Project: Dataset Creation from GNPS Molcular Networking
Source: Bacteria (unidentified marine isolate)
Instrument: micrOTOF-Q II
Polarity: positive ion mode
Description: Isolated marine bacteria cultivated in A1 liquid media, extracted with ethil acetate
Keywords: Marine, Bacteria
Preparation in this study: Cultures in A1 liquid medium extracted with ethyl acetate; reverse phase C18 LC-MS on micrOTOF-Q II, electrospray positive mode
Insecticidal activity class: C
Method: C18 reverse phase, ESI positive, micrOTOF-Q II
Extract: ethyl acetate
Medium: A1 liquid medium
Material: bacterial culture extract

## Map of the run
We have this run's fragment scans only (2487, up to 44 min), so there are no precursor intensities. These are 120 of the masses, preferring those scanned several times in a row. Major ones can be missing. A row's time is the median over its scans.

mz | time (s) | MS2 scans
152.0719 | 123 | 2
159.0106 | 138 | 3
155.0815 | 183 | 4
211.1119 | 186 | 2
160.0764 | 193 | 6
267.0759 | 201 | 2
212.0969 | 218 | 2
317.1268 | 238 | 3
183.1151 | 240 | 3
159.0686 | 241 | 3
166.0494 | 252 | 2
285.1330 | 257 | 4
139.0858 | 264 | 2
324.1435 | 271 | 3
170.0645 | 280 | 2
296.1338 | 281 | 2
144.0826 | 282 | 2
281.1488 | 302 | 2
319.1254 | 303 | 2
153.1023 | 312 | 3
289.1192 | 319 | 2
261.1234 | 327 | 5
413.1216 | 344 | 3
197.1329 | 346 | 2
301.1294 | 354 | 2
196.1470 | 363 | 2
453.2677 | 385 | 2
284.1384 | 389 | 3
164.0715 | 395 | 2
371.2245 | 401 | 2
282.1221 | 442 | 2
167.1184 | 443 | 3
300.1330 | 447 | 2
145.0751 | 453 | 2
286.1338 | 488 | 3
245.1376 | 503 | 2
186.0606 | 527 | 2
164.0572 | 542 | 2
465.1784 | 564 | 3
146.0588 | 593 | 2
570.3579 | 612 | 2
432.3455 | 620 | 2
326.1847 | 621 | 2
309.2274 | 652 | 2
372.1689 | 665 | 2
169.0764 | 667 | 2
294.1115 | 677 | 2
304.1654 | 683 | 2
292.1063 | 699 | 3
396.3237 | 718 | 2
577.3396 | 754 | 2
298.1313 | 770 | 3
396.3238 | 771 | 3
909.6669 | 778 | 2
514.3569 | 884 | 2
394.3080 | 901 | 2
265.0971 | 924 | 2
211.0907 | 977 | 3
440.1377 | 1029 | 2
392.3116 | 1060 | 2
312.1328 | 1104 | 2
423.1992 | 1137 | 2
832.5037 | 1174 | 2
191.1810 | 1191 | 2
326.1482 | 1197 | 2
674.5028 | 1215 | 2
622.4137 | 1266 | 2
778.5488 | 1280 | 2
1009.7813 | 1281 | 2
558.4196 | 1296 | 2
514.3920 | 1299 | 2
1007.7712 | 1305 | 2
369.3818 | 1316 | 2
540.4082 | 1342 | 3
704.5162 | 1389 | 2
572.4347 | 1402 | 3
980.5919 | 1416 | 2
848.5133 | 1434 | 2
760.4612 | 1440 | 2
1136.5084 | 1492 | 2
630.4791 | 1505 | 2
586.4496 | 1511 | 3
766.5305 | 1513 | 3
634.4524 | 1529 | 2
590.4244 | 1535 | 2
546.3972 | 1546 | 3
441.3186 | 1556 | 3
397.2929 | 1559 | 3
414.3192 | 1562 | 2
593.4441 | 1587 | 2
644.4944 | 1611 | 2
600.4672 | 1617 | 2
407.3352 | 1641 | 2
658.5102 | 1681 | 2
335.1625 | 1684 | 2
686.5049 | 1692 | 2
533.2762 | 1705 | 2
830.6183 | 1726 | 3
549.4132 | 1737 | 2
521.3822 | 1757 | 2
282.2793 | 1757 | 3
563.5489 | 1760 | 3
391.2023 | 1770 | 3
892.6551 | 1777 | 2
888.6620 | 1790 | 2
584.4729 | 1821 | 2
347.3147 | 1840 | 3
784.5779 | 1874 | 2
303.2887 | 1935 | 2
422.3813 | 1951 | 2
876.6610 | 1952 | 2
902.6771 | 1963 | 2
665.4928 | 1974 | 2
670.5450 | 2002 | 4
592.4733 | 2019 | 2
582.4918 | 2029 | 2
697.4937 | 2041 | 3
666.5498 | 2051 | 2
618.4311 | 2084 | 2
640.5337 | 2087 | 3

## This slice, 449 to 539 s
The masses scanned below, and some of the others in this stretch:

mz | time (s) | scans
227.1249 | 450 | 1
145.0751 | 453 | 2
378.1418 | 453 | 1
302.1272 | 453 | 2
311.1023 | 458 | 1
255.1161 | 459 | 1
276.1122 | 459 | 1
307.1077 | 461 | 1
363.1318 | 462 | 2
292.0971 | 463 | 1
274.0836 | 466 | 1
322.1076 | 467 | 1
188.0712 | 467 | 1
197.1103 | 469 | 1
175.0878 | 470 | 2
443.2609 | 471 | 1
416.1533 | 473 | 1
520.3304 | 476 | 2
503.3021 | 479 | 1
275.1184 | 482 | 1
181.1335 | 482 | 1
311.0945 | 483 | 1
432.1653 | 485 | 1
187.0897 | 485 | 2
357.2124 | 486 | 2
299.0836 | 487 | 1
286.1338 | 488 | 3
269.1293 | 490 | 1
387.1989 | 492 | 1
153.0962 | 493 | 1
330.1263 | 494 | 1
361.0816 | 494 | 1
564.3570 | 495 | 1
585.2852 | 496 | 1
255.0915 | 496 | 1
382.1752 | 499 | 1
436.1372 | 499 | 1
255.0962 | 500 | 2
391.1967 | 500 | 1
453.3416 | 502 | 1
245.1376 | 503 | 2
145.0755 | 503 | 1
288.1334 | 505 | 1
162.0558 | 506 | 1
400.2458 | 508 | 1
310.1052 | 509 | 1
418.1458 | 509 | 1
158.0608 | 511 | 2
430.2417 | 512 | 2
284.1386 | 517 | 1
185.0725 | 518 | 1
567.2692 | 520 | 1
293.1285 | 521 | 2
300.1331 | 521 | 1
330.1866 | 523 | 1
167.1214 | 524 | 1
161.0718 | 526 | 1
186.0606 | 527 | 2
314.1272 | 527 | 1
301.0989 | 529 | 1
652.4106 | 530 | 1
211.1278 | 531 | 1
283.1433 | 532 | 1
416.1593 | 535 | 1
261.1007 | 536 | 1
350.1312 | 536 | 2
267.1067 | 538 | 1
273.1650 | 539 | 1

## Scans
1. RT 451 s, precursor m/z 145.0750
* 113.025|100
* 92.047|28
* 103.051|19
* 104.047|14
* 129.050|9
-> Tentative formulas, best first: C9H9N2+, score 0.09. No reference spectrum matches.

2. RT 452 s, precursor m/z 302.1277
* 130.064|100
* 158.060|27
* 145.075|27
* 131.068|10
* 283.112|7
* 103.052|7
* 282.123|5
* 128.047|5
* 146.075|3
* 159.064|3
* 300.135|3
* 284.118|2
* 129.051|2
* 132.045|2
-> The ion is C19H16N3O+. Confidence 0.97. Class: Quinolines and derivatives.
Peaks: 158.060 C10H8NO+; 145.075 C9H9N2+; 130.064 C9H8N+; 128.047 C9H6N+

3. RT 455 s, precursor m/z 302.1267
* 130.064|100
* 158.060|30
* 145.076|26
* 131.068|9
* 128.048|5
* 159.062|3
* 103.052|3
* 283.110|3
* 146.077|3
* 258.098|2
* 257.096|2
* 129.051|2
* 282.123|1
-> The ion is C19H16N3O+. Confidence 0.97. Class: Quinolines and derivatives.
Peaks: 158.060 C10H8NO+; 145.076 C9H9N2+; 130.064 C9H8N+; 128.048 C9H6N+

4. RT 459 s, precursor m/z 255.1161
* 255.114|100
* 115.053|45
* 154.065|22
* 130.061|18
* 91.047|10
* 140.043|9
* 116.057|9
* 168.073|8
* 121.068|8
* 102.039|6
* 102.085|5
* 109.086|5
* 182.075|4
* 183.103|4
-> No formula scored well. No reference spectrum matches.

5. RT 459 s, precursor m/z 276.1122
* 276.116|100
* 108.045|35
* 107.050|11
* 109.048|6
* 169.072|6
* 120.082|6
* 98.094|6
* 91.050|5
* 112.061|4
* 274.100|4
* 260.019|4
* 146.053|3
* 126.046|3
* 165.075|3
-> Fragments with one fitting formula: 98.094 C6H12N+. No formula scored well. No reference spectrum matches.

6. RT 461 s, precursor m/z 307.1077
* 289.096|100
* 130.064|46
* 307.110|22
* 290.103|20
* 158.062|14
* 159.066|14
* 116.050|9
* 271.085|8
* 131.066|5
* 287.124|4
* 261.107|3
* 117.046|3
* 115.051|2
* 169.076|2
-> C18H15N2O3+; most likely C18H14N2O3 as [M+H]+. No structure assigned. Confidence 0.83.
Peaks: 289.096 C18H13N2O2+ (H2O lost); 271.085 C18H11N2O+ (2 H2O lost); 130.064 C9H8N+; 116.050 C8H6N+

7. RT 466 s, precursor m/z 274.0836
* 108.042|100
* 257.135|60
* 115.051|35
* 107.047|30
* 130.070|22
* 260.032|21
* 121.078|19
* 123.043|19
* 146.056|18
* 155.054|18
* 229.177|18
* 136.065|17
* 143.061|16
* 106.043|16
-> Tentative composition C18H12NO2+. Another ion of the same compound would help confirm this. Much of the strong signal is not assigned to this ion.

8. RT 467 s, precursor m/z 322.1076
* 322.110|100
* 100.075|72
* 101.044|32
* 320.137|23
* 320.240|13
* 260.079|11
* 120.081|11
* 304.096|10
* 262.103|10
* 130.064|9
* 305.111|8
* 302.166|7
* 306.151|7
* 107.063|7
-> Mass differences fit H2O to 304.096. No formula scored well. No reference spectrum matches.

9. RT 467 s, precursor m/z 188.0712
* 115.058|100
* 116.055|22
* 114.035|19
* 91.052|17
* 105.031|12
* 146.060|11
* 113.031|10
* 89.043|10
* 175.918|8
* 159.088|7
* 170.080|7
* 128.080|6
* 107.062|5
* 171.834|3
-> Tentative composition C11H10NO2+. Much of the strong signal is not assigned to this ion.

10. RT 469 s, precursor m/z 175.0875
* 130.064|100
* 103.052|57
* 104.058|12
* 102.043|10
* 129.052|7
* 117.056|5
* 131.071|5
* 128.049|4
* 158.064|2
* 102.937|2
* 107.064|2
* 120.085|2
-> C10H11N2O+; most likely C10H10N2O as [M+H]+. No structure assigned. Confidence 0.98. Class: Indoles and derivatives.
Ranked candidates for C10H10N2O [M+H]+: 32% indole-3-acetamide, NC(=O)Cc1c[nH]c2ccccc12; 7% N-(1H-indol-3-ylmethyl)formamide, O=CNCc1c[nH]c2ccccc12; 61% not listed
Peaks: 130.064 C9H8N+ (CH3NO lost); 128.049 C9H6N+ (CH5NO lost); 103.052 C8H7+ (C2H4N2O lost)

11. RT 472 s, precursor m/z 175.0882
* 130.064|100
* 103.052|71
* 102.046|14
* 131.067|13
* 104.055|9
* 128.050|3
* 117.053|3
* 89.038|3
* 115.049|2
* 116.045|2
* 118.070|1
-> C10H11N2O+; most likely C10H10N2O as [M+H]+. No structure assigned. A better scan would help confirm this. Confidence 0.88.
Ranked candidates for C10H10N2O [M+H]+: 26% indole-3-acetamide, NC(=O)Cc1c[nH]c2ccccc12; 6% N-(1H-indol-3-ylmethyl)formamide, O=CNCc1c[nH]c2ccccc12; 68% not listed
Peaks: 130.064 C9H8N+ (CH3NO lost); 103.052 C8H7+ (C2H4N2O lost)

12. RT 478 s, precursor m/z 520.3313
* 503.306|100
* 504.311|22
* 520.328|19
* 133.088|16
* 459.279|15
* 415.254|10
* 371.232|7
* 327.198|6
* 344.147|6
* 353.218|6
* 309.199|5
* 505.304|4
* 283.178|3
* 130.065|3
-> Mass differences fit NH3 to 503.306. No formula scored well. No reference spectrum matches.

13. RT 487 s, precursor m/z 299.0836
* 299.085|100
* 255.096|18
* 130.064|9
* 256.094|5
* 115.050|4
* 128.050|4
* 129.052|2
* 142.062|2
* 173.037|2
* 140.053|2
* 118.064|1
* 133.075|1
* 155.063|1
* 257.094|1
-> Tentative formulas, best first: C10H16N2NaO7+, score 0.15. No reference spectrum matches.

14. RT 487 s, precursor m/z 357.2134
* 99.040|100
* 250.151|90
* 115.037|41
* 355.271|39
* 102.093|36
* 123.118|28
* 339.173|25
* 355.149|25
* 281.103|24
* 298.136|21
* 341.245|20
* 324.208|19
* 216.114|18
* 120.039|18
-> Mass differences fit C3H9N to 298.136. Fragments with one fitting formula: 123.118 C9H15+. No formula scored well. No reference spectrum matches.

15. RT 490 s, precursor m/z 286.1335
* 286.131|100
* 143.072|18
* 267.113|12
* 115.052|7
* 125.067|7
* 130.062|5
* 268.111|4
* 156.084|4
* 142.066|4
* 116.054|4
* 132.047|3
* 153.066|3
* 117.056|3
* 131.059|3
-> Tentative composition C19H16N3+.

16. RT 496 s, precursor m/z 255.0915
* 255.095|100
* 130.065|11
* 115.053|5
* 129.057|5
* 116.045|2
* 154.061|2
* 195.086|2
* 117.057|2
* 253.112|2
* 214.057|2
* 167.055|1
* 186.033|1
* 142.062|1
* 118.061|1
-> Tentative formulas, best first: C10H15N4O2S+, score 0.35. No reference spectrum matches.

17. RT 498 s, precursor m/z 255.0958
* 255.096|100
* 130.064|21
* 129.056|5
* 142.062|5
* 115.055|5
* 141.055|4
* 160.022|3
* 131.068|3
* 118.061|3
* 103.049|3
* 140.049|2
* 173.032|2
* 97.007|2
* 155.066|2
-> Tentative formulas, best first: C11H15N2O5+, score 0.14. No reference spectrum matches.

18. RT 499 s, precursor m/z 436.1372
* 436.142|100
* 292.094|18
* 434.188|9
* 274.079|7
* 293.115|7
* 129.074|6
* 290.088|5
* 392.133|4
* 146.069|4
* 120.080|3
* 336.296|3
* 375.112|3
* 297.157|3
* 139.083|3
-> Mass differences fit C6H10O5 to 274.079. No formula scored well. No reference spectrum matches.

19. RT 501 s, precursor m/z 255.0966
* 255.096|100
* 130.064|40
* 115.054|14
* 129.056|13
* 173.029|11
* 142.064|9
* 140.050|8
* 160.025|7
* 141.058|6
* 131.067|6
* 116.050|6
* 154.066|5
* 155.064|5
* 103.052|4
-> Tentative formulas, best first: C15H15N2S+, score 0.24; C11H15N2O5+, score 0.21. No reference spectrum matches.

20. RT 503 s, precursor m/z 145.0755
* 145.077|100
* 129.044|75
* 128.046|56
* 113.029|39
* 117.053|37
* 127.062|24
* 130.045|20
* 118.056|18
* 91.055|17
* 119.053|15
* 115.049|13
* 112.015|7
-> C9H9N2+; most likely C9H8N2 as [M+H]+. No structure assigned.

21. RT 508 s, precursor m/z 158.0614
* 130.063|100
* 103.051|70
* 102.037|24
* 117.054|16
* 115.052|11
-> The ion is C10H8NO+. Confidence 0.96.
Ranked candidates for C10H9NO2 [M+H-H2O]+: 16% Indole-3-acetic acid, O=C(O)Cc1c[nH]c2ccccc12; 84% not listed
Peaks: 130.063 C9H8N+ (CO lost); 115.052 C9H7+ (HNCO lost)

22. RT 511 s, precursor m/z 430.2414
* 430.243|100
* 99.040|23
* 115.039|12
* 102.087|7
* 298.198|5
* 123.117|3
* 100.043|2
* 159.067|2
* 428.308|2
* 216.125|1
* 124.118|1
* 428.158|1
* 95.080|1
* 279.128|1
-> Mass differences fit C5H8O4 to 298.198. Fragments with one fitting formula: 123.117 C9H15+. No formula scored well. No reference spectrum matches.

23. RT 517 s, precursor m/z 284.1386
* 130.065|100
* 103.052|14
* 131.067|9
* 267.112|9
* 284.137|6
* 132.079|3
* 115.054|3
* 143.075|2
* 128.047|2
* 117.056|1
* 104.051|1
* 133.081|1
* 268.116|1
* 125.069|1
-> C16H17N3O2, seen as [M+H]+. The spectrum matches cyclo(L-Trp-L-Pro), C1(Cc2c[nH]c3ccccc23)NC(=O)C2CCCN2C1=O (MSI level 2).
Peaks: 284.137 C16H18N3O2+ (precursor); 132.079 C9H10N+ (piece *Cc1c[nH]c2ccccc12); 130.065 C9H8N+ indolylmethyl (quinolinium); 125.069 C6H9N2O+

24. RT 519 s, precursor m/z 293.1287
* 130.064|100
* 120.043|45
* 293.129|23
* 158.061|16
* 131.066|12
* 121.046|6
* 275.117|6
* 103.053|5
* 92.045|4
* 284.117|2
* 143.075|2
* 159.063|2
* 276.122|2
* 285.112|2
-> C18H17N2O2+; most likely C18H16N2O2 as [M+H]+. No structure assigned. Confidence 0.98.
Peaks: 293.129 C18H17N2O2+ (precursor); 275.117 C18H15N2O+ (H2O lost); 130.064 C9H8N+; 120.043 C7H6NO+; 103.053 C8H7+

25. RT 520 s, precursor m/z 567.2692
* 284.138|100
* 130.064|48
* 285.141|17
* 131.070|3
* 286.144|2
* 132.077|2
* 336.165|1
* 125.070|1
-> Appears at about the same time as scan 23, and together they fit one molecule, C16H17N3O2, as [M+H]+ there and [2M+H]+ here. The ion is then C32H35N6O4+.
Peaks: 284.138 C16H18N3O2+; 130.064 C9H8N+

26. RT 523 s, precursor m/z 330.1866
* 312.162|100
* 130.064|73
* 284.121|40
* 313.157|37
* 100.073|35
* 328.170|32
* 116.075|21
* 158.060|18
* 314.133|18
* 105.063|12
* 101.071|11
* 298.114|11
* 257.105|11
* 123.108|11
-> Mass differences fit NH3 to 313.157. Fragments with one fitting formula: 101.071 C4H9N2O+. No formula scored well. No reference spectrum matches.

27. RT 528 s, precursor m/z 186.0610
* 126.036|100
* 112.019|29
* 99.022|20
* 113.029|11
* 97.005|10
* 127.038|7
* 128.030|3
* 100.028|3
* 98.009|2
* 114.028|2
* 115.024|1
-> C8H12NO2S+; most likely C8H11NO2S as [M+H]+. No structure assigned. Confidence 0.85.
Ranked candidates for C8H11NO2S [M+H]+: 49% CC(=O)OCCc1scnc1C; 51% not listed
Peaks: 126.036 C6H8NS+ (C2H4O2 lost); 112.019 C5H6NS+ (C3H6O2 lost)

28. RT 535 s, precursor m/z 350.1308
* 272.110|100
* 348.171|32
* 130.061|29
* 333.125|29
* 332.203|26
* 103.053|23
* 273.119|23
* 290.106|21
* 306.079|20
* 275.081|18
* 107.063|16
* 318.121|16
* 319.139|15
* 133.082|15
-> Mass differences fit C2H4O2 to 290.106. No formula scored well. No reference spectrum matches.

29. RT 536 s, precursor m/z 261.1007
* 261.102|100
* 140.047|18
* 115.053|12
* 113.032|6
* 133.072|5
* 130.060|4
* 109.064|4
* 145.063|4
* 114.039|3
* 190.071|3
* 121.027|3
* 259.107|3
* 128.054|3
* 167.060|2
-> [M+Na]+ of C15H14N2O; best candidate, uncertain: Semaxanib, Cc1cc(C)c(C=C2C(O)=Nc3ccccc32)[nH]1.

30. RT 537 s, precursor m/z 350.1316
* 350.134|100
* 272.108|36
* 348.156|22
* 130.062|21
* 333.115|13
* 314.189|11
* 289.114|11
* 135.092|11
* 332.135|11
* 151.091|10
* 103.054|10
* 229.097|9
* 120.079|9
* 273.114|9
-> No formula scored well. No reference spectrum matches.

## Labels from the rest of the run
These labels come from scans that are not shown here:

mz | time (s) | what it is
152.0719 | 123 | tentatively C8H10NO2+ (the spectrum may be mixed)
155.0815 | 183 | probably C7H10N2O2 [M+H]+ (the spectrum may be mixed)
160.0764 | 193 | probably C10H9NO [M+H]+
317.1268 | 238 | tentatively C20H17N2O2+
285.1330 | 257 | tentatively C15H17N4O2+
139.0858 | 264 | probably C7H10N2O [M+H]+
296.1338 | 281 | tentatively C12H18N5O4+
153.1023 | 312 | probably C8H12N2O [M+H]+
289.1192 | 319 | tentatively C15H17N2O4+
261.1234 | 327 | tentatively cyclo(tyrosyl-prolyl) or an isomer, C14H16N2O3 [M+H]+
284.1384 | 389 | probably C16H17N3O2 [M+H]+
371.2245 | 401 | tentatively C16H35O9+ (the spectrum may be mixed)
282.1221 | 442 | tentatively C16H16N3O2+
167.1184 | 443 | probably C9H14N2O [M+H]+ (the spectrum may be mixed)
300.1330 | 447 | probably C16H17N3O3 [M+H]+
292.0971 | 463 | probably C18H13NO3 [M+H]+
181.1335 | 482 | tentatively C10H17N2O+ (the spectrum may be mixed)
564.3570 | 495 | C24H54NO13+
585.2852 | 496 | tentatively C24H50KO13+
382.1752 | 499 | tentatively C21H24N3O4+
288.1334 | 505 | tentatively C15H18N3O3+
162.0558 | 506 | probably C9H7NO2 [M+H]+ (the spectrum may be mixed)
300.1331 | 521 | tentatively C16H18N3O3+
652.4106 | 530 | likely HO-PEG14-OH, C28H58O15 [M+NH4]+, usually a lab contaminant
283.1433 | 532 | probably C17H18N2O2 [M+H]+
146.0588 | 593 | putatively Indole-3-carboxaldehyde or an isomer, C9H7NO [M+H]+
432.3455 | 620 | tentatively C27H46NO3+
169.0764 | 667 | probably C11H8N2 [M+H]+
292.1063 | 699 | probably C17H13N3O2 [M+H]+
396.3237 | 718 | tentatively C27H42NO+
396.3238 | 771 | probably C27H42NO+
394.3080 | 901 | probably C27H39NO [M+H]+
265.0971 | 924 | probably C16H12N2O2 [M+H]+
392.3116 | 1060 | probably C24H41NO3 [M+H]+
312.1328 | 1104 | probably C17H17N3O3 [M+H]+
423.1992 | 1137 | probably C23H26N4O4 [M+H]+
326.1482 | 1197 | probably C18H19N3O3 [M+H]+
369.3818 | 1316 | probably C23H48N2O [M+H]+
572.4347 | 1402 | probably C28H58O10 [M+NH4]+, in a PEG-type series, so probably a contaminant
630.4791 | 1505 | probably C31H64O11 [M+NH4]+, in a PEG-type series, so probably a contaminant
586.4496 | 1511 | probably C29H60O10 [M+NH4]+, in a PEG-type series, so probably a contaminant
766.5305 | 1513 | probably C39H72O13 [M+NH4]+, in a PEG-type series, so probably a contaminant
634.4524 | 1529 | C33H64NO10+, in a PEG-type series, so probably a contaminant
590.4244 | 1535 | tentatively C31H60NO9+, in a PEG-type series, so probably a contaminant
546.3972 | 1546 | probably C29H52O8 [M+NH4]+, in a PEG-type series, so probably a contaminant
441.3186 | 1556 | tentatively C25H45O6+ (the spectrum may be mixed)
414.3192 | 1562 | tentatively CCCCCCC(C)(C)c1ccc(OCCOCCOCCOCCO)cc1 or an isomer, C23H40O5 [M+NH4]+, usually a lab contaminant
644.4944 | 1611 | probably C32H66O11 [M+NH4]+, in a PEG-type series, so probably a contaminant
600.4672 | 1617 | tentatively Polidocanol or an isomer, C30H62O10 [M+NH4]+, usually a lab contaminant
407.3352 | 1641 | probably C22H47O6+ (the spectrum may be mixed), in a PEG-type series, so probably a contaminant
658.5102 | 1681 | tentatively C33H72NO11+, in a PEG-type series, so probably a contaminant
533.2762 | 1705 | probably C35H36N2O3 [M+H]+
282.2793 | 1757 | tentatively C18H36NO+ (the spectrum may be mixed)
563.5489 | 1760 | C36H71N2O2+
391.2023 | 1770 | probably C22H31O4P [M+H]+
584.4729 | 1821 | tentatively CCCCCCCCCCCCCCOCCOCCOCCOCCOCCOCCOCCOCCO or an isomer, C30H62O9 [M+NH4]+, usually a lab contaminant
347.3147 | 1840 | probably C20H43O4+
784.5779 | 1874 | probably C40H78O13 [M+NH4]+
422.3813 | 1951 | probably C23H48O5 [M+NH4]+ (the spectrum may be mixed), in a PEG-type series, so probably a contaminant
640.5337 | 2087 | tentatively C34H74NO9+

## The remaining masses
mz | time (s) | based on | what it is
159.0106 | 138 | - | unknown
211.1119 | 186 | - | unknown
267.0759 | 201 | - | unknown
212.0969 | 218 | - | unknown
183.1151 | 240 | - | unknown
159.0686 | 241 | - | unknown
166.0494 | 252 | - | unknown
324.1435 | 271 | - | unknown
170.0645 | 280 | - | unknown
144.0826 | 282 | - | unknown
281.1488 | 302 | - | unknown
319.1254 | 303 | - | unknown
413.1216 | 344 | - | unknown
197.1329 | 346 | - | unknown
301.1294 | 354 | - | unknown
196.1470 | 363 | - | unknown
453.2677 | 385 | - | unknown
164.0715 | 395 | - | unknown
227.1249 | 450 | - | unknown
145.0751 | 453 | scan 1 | unknown
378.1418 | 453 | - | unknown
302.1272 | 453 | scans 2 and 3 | C19H16N3O+
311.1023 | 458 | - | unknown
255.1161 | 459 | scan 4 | unknown
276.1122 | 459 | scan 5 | unknown
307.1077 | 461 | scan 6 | probably C18H14N2O3 [M+H]+
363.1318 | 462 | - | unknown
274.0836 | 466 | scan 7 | tentatively C18H12NO2+ (the spectrum may be mixed)
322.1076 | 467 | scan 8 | unknown
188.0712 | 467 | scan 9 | tentatively C11H10NO2+ (the spectrum may be mixed)
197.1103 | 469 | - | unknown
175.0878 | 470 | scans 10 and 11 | probably C10H10N2O [M+H]+
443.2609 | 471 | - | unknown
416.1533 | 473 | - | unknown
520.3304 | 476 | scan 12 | unknown
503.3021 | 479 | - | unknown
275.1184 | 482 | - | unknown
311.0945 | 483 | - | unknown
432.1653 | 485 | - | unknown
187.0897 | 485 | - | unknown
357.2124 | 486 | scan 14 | unknown
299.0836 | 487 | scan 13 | unknown
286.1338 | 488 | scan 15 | tentatively C19H16N3+
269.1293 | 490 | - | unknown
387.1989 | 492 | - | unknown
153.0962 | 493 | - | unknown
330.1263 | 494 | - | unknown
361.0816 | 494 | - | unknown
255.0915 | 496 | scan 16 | unknown
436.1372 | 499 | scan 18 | unknown
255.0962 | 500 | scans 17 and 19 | unknown
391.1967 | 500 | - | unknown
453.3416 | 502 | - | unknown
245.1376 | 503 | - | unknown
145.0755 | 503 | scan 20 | probably C9H8N2 [M+H]+
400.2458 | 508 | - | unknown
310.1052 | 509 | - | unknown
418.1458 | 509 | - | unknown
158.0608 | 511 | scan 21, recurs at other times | C10H8NO+ (perhaps background, or a peak's tail)
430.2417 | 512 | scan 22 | unknown
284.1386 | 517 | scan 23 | putatively cyclo(L-Trp-L-Pro), C16H17N3O2 [M+H]+
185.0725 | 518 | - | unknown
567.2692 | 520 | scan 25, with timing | probably [2M+H]+ of the molecule that gives 284.1386 (putatively cyclo(L-Trp-L-Pro))
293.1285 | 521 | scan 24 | probably C18H16N2O2 [M+H]+
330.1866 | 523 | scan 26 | unknown
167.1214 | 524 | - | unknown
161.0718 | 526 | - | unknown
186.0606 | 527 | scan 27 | probably C8H11NO2S [M+H]+
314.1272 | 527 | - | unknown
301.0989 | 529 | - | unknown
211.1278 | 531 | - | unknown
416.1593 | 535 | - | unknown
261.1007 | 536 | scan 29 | tentatively Semaxanib, C15H14N2O [M+Na]+
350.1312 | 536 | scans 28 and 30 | unknown
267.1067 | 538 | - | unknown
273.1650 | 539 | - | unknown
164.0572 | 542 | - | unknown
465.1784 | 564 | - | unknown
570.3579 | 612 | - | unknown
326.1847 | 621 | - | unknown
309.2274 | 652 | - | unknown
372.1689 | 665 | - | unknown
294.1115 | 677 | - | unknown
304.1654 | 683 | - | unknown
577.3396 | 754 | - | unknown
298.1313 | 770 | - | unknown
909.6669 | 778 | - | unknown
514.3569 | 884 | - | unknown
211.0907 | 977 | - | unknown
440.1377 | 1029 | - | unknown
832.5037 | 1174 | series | probably a PEG-type polymer or detergent, one of a series 44.026 Da apart in neutral mass
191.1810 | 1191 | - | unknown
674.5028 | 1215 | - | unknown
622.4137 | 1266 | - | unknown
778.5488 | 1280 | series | probably a PEG-type polymer or detergent, one of a series 44.026 Da apart in neutral mass
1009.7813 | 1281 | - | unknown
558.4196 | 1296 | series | probably a PEG-type polymer or detergent, one of a series 44.026 Da apart in neutral mass
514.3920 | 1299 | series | probably a PEG-type polymer or detergent, one of a series 44.026 Da apart in neutral mass
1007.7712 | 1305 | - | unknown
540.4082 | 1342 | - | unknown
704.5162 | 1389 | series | probably a PEG-type polymer or detergent, one of a series 44.026 Da apart in neutral mass
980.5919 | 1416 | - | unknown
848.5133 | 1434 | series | probably a PEG-type polymer or detergent, one of a series 44.026 Da apart in neutral mass
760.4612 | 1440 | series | probably a PEG-type polymer or detergent, one of a series 44.026 Da apart in neutral mass
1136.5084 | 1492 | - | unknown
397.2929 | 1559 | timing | probably [M+H]+ of the molecule that gives 414.3192 (tentatively CCCCCCC(C)(C)c1ccc(OCCOCCOCCOCCO)cc1 or an isomer), usually a lab contaminant
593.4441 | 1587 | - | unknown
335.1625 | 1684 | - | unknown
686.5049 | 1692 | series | probably a PEG-type polymer or detergent, one of a series 44.026 Da apart in neutral mass
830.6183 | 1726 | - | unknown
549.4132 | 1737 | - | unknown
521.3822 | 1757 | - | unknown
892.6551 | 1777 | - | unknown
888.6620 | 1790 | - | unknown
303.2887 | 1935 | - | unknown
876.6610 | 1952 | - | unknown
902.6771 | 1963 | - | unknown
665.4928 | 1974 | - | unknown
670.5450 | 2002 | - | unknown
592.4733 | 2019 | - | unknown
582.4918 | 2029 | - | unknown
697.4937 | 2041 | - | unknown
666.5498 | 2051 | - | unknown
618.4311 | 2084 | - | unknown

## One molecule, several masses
- At 517 s, 2 masses probably come from one molecule, putatively cyclo(L-Trp-L-Pro) (C16H17N3O2): 284.1386 [M+H]+ and 567.2692 [2M+H]+.
- At 1562 s, 2 masses probably come from one molecule, tentatively CCCCCCC(C)(C)c1ccc(OCCOCCOCCOCCO)cc1 or an isomer (C23H40O5), usually a lab contaminant: 414.3192 [M+NH4]+ and 397.2929 [M+H]+.